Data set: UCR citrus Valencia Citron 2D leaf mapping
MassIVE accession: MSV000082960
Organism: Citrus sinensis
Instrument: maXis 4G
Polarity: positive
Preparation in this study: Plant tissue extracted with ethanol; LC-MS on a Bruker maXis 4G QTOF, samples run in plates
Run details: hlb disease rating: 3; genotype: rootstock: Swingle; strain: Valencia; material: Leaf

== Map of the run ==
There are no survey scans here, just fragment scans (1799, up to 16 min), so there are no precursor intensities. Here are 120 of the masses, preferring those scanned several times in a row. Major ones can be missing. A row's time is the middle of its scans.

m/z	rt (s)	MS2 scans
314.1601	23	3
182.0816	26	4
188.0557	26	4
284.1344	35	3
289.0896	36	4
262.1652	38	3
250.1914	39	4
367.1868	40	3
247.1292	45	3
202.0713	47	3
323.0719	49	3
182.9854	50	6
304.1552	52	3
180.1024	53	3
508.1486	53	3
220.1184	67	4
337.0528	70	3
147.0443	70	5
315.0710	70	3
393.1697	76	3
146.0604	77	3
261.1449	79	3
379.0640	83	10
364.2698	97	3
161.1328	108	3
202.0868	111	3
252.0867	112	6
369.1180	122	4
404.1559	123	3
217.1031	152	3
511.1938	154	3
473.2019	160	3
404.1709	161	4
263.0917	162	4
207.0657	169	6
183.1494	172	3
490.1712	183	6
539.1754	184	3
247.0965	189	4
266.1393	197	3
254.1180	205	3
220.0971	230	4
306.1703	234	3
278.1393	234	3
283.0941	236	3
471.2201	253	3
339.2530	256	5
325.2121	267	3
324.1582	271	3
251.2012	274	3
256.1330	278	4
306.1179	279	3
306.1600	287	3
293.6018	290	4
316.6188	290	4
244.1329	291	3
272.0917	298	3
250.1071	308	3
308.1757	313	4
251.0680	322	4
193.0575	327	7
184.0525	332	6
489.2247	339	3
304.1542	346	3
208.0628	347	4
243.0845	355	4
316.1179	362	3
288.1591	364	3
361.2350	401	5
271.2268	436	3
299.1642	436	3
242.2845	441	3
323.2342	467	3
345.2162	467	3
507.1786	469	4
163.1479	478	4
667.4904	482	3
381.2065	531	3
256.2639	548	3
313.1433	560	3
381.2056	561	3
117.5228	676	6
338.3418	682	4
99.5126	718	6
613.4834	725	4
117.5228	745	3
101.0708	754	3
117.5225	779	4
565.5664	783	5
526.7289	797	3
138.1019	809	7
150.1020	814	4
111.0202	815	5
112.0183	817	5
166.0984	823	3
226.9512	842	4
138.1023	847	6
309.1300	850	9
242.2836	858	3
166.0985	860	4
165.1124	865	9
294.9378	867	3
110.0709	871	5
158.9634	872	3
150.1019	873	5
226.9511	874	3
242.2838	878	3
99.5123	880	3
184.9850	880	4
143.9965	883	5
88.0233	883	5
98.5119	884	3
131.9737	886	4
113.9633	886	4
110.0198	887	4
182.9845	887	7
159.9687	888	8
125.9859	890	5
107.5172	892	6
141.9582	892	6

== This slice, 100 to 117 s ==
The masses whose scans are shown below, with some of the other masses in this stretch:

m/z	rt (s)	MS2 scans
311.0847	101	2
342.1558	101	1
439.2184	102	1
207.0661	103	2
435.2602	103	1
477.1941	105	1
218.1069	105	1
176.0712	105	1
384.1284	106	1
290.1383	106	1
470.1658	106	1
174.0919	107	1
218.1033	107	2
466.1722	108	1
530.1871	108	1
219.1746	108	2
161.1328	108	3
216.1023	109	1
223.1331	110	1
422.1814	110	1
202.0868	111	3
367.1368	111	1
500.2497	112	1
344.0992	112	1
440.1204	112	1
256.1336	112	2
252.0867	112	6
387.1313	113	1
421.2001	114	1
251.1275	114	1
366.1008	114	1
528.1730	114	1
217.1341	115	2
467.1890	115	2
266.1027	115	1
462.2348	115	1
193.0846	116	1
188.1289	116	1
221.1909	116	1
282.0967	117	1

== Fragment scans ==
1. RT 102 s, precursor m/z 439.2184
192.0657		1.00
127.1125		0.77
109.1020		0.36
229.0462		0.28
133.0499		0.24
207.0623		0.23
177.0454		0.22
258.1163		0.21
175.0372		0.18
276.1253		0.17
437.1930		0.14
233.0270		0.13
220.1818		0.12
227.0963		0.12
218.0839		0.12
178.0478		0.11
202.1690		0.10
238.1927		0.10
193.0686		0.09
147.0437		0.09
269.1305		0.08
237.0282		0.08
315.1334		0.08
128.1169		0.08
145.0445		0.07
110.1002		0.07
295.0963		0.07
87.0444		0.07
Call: Low-mass fragments fit 109.1020 C8H13+, 87.0444 C4H7O2+. Formula: undetermined. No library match.

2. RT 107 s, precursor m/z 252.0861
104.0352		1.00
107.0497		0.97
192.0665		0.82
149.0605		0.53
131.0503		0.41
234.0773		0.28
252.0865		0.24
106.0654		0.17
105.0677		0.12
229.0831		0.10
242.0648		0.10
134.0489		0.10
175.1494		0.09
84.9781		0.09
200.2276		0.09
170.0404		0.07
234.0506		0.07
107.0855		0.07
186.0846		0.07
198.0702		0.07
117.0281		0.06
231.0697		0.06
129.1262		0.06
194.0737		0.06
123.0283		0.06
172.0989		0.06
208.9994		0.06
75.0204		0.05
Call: Likely formula C12H13NO5 ([M+H]+, ion C12H14NO5+).
Chance of each structure for C12H13NO5 [M+H]+:
O=C(O)CC(=O)NC(CC(=O)O)c1ccccc1 (in silico), p=0.21
something else, p=0.79
Peaks:
104.0352 C3H6NO3+ loss of C9H8O2
106.0654 C7H8N+ loss of C5H6O5
107.0497 C7H7O+ loss of C5H7NO4
107.0855 C8H11+ loss of C4H3NO5
123.0283 C3H7O5+ loss of C9H7N
131.0503 C9H7O+ loss of C3H7NO4
149.0605 C9H9O2+ loss of C3H5NO3
192.0665 C10H10NO3+ loss of C2H4O2
234.0773 C12H12NO4+ loss of H2O
252.0865 precursor

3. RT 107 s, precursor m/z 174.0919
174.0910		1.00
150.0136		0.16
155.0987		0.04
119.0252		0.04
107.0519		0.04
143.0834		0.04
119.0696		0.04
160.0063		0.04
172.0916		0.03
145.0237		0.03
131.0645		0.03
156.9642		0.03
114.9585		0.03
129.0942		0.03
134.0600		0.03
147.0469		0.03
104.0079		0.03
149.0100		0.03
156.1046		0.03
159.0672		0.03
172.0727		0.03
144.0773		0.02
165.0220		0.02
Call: Ion formula probably C11H12NO+. A better scan would help confirm this.

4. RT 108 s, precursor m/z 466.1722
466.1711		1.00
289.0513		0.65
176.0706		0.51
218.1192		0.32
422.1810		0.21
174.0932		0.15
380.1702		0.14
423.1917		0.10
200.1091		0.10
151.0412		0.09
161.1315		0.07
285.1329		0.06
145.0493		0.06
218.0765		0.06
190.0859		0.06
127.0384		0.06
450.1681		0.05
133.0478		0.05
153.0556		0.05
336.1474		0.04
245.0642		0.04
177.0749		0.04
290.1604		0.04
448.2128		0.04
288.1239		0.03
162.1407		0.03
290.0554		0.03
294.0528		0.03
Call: Mass differences fit CO2 to 422.1810, C3H2O3 to 380.1702. Formula: undetermined. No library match.

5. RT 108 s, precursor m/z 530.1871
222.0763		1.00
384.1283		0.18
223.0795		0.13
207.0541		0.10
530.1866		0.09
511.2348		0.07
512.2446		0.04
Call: Likely formula C23H31NO13 ([M+H]+, ion C23H32NO13+).
Peaks:
222.0763 C11H12NO4+
384.1283 C17H22NO9+ loss of C6H10O4
530.1866 precursor

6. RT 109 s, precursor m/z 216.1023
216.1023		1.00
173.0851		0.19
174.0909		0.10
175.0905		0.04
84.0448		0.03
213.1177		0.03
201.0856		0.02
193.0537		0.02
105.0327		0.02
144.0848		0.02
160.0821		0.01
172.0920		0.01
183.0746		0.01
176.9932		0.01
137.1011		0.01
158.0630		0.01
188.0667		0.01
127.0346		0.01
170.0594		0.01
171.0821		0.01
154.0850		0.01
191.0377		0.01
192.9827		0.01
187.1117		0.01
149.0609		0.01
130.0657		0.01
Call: Likely formula C13H13NO2 ([M+H]+, ion C13H14NO2+).
Peaks:
84.0448 C4H6NO+ loss of C9H8O
105.0327 C7H5O+ loss of C6H9NO
130.0657 C9H8N+ loss of C4H6O2
149.0609 C9H9O2+ loss of C4H5N
170.0594 C11H8NO+ loss of C2H6O
171.0821 C12H11O+ loss of CH3NO
174.0909 C11H12NO+ loss of C2H2O
216.1023 precursor

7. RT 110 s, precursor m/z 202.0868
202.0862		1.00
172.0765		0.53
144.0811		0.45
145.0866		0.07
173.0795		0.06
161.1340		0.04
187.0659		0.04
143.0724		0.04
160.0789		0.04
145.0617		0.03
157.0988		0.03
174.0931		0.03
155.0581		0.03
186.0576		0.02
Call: Likely formula C12H11NO2 ([M+H]+, ion C12H12NO2+). A better scan would help confirm this.
Peaks:
144.0811 C10H10N+ loss of C2H2O2
172.0765 C11H10NO+ loss of CH2O
174.0931 C11H12NO+ loss of CO
202.0862 precursor

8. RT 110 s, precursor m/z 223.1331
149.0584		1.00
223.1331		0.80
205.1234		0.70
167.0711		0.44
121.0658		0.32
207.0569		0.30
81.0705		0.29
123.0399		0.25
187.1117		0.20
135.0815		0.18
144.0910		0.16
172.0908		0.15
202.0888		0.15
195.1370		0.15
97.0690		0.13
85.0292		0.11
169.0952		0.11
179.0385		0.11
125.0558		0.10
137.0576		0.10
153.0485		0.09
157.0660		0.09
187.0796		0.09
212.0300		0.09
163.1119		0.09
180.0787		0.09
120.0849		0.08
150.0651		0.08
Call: Ion formula C13H19O3+; adduct and structure open.
Peaks:
81.0705 C6H9+ loss of C7H10O3
85.0292 C4H5O2+ loss of C9H14O
121.0658 C8H9O+ loss of C5H10O2
135.0815 C9H11O+ loss of C4H8O2
149.0584 C9H9O2+ loss of C4H10O
157.0660 C11H9O+
163.1119 C11H15O+ loss of C2H4O2
167.0711 C9H11O3+ loss of C4H8
187.1117 C13H15O+ loss of 2 H2O
195.1370 C12H19O2+ loss of CO
205.1234 C13H17O2+ loss of H2O
223.1331 precursor

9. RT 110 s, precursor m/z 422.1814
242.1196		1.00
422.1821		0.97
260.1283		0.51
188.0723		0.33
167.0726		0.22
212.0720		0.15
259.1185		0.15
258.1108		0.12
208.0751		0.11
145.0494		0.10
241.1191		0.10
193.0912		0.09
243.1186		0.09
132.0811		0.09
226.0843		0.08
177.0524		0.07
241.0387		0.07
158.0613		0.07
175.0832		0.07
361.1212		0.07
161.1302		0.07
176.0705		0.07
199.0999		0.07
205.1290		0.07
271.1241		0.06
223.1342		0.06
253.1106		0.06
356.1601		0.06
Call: Likely formula C21H27NO8 ([M+H]+, ion C21H28NO8+). A better scan would help confirm this.
Peaks:
132.0811 C9H10N+
145.0494 C6H9O4+
158.0613 C10H8NO+
176.0705 C10H10NO2+
188.0723 C11H10NO2+
208.0751 C14H10NO+
212.0720 C13H10NO2+
223.1342 C13H19O3+ loss of C8H9NO5
242.1196 C15H16NO2+ loss of C6H12O6
243.1186 C19H15+
258.1108 C15H16NO3+ loss of C6H12O5
259.1185 C12H19O6+ loss of C9H9NO2
260.1283 C15H18NO3+ loss of C6H10O5
422.1821 precursor

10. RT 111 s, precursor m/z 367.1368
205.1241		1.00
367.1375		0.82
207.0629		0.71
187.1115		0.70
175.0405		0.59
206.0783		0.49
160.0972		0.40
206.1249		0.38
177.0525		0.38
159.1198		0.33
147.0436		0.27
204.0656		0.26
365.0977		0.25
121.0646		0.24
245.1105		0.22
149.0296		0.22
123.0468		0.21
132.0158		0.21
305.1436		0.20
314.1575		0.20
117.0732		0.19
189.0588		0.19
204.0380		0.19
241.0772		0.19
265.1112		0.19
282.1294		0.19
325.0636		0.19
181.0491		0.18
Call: Ion formula probably C16H24NaO8+. A better scan would help confirm this.

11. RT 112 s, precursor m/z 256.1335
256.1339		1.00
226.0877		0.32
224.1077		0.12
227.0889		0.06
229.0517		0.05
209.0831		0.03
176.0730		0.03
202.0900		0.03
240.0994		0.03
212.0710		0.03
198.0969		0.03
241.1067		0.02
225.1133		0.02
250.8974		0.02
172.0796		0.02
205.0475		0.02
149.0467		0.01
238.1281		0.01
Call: Likely formula C16H17NO2 ([M+H]+, ion C16H18NO2+). A better scan would help confirm this.
Peaks:
212.0710 C13H10NO2+ loss of C3H8
224.1077 C15H14NO+ loss of CH4O
226.0877 C14H12NO2+ loss of C2H6
256.1339 precursor

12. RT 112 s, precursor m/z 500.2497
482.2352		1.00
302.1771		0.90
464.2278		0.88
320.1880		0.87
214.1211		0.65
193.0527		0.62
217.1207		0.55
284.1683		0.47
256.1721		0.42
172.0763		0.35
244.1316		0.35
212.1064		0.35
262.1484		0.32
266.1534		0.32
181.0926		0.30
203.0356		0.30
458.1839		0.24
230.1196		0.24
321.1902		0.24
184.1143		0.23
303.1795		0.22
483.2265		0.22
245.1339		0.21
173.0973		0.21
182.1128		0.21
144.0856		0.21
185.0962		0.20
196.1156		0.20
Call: Likely formula C24H37NO10 ([M+H]+, ion C24H38NO10+).
Peaks:
172.0763 C11H10NO+
173.0973 C12H13O+
185.0962 C13H13O+
203.0356 C11H7O4+
212.1064 C14H14NO+
214.1211 C14H16NO+
217.1207 C14H17O2+
230.1196 C14H16NO2+
244.1316 C15H18NO2+
245.1339 C19H17+
256.1721 C17H22NO+
266.1534 C18H20NO+
284.1683 C11H26NO7+
302.1771 C18H24NO3+ loss of C6H14O7
320.1880 C18H26NO4+ loss of C6H12O6
464.2278 C24H34NO8+ loss of 2 H2O
482.2352 C24H36NO9+ loss of H2O
483.2265 C24H35O10+ loss of NH3

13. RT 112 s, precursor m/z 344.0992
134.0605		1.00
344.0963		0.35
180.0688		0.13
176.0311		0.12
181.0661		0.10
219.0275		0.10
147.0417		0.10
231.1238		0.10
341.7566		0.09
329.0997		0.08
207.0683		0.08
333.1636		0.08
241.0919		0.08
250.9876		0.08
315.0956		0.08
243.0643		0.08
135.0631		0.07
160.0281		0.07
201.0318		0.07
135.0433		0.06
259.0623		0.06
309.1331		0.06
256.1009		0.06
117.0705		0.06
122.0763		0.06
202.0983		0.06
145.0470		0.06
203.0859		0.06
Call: Low-mass fragments fit 117.0705 C9H9+. Formula: undetermined. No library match.

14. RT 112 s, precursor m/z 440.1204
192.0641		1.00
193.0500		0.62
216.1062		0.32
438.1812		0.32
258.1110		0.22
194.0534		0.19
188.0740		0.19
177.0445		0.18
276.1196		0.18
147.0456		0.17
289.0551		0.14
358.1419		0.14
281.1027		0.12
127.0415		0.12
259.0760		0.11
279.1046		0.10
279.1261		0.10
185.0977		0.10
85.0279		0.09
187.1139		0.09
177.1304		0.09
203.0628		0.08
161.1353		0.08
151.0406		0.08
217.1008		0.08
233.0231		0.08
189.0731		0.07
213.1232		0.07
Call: Likely formula C19H21NO11 ([M+H]+, ion C19H22NO11+). Class: Organooxygen compounds. A better scan would help confirm this.
Peaks:
85.0279 C4H5O2+
147.0456 C9H7O2+
185.0977 C13H13O+
192.0641 C10H10NO3+
193.0500 C10H9O4+
217.1008 C17H13+
258.1110 C15H16NO3+ loss of C4H6O8
259.0760 C18H11O2+
281.1027 C14H17O6+ loss of C5H5NO5
289.0551 C11H13O9+ loss of C8H9NO2

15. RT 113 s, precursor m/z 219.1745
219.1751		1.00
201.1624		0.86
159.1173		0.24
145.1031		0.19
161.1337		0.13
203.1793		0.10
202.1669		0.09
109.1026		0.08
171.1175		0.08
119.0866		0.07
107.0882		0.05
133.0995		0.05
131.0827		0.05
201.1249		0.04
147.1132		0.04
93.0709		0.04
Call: Ion formula C15H23O+; adduct and structure open.
Peaks:
93.0709 C7H9+ loss of C8H14O
109.1026 C8H13+ loss of C7H10O
119.0866 C9H11+ loss of C6H12O
159.1173 C12H15+ loss of C3H8O
161.1337 C12H17+ loss of C3H6O
171.1175 C13H15+
201.1624 C15H21+ loss of H2O
219.1751 precursor

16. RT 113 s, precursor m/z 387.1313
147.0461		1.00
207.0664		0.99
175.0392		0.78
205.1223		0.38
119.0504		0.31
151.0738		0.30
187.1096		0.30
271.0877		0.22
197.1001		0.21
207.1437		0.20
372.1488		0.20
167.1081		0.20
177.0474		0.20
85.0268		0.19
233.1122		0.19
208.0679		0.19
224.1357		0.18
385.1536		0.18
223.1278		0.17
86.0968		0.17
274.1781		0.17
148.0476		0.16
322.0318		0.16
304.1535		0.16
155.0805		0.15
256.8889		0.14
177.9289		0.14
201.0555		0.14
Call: Mass differences fit C6H12O6 to 207.0664. Low-mass fragments fit 86.0968 C5H12N+. Possible markers: 86.0968 (leucine or isoleucine immonium). Formula: undetermined. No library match.

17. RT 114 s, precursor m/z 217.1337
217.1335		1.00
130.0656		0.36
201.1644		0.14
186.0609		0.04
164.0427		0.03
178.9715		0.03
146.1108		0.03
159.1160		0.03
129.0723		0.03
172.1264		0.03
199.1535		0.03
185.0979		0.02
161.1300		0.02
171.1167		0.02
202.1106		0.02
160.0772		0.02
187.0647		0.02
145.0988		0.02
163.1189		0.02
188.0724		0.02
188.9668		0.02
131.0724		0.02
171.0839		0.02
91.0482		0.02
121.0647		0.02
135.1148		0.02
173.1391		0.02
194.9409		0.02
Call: Ion formula probably C13H17N2O+.
Peaks:
121.0647 C8H9O+ loss of C5H8N2
130.0656 C9H8N+ loss of C4H9NO
159.1160 C12H15+ loss of CH2N2O
160.0772 C10H10NO+ loss of C3H7N
217.1335 precursor

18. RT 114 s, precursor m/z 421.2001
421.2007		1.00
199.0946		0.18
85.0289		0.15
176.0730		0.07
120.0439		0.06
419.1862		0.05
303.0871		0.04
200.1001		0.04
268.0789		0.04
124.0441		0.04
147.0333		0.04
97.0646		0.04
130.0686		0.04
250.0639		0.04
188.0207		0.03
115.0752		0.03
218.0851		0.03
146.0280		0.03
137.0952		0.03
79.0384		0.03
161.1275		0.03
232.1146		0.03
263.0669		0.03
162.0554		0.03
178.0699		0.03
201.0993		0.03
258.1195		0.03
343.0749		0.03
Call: Low-mass fragments fit 85.0289 C4H5O2+, 79.0384 C2H7O3+. Formula: undetermined. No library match.

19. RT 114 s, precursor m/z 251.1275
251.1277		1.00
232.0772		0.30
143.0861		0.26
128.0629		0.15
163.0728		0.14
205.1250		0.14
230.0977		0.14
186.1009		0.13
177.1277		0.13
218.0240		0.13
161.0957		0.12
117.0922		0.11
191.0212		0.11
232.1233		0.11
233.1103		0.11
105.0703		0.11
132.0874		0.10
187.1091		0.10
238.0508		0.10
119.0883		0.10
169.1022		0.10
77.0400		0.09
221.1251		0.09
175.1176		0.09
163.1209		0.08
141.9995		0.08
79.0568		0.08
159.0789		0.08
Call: Ion formula probably C14H19O4+.

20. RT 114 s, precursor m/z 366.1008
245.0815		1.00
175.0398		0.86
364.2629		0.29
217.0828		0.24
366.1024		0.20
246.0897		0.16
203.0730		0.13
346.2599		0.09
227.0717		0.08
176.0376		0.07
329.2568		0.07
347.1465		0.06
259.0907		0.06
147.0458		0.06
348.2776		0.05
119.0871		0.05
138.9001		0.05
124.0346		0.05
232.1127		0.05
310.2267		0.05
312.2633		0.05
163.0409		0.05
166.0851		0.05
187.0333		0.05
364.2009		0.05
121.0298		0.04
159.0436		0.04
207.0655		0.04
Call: Ion formula probably C17H20NO6S+.
Peaks:
119.0871 C9H11+
121.0298 C7H5O2+
159.0436 C10H7O2+
166.0851 C9H12NO2+
175.0398 C10H7O3+ loss of C7H13NO3S
176.0376 C6H10NO3S+ loss of C11H10O3
203.0730 C9H15O3S+ loss of C8H5NO3
207.0655 C11H11O4+ loss of C6H9NO2S
245.0815 C14H13O4+ loss of C3H7NO2S
366.1024 precursor

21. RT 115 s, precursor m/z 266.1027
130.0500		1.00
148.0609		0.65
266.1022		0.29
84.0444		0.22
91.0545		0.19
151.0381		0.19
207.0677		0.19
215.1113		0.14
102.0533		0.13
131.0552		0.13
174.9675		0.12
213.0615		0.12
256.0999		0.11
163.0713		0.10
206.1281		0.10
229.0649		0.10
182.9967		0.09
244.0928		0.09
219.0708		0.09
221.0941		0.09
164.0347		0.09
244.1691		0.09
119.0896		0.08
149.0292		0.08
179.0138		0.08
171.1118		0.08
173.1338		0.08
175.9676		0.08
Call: Likely formula C13H15NO5 ([M+H]+, ion C13H16NO5+). Class: Carboxylic acids and derivatives.
Chance of each structure for C13H15NO5 [M+H]+:
N-Phenylacetylglutamic acid, O=C(O)CCC(NC(=O)Cc1ccccc1)C(=O)O, p=0.43
something else, p=0.57
Peaks:
84.0444 C4H6NO+ loss of C9H10O4
91.0545 C7H7+ loss of C6H9NO5
130.0500 C5H8NO3+ loss of C8H8O2
148.0609 C5H10NO4+ loss of C8H6O
151.0381 C8H7O3+ loss of C5H9NO2
164.0347 C8H6NO3+ loss of C5H10O2
266.1022 precursor

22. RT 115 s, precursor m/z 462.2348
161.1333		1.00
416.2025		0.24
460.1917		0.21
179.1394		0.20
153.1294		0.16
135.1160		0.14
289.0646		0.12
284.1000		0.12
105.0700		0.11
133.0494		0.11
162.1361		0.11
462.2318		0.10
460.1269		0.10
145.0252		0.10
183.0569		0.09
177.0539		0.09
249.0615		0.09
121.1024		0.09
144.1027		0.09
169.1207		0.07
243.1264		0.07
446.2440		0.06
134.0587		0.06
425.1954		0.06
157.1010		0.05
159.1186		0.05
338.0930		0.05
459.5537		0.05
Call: Ion formula probably C21H36NO10+. A better scan would help confirm this.
Peaks:
105.0700 C8H9+
121.1024 C9H13+
133.0494 C5H9O4+
135.1160 C10H15+
157.1010 C12H13+
161.1333 C12H17+
177.0539 C10H9O3+
249.0615 C9H13O8+
284.1000 C9H18NO9+ loss of C12H18O
462.2318 precursor

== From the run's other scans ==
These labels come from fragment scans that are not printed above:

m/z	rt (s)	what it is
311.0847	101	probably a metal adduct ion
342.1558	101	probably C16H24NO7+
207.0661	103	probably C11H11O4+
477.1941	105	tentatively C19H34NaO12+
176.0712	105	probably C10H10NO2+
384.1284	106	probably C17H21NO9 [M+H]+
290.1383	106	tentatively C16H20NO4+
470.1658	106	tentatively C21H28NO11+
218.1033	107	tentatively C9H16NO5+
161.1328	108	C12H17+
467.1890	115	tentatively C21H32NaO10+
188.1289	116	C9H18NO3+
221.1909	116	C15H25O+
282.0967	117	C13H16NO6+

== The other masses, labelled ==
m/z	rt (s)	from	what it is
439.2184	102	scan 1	no label
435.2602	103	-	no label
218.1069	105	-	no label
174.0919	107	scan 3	tentatively C11H12NO+
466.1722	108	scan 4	no label
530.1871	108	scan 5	probably C23H31NO13 [M+H]+
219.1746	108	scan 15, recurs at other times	C15H23O+ (perhaps background, or a peak's tail)
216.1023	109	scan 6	probably C13H13NO2 [M+H]+
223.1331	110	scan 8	C13H19O3+
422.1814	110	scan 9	probably C21H27NO8 [M+H]+
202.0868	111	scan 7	probably C12H11NO2 [M+H]+
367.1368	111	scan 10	tentatively C16H24NaO8+
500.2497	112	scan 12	probably C24H37NO10 [M+H]+
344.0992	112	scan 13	no label
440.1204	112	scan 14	probably C19H21NO11 [M+H]+
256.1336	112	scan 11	probably C16H17NO2 [M+H]+
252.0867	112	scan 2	probably C12H13NO5 [M+H]+
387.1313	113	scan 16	no label
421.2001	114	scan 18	no label
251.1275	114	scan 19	tentatively C14H19O4+
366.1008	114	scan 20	tentatively C17H20NO6S+
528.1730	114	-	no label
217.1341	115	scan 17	tentatively C13H17N2O+
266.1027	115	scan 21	probably C13H15NO5 [M+H]+
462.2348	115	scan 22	tentatively C21H36NO10+
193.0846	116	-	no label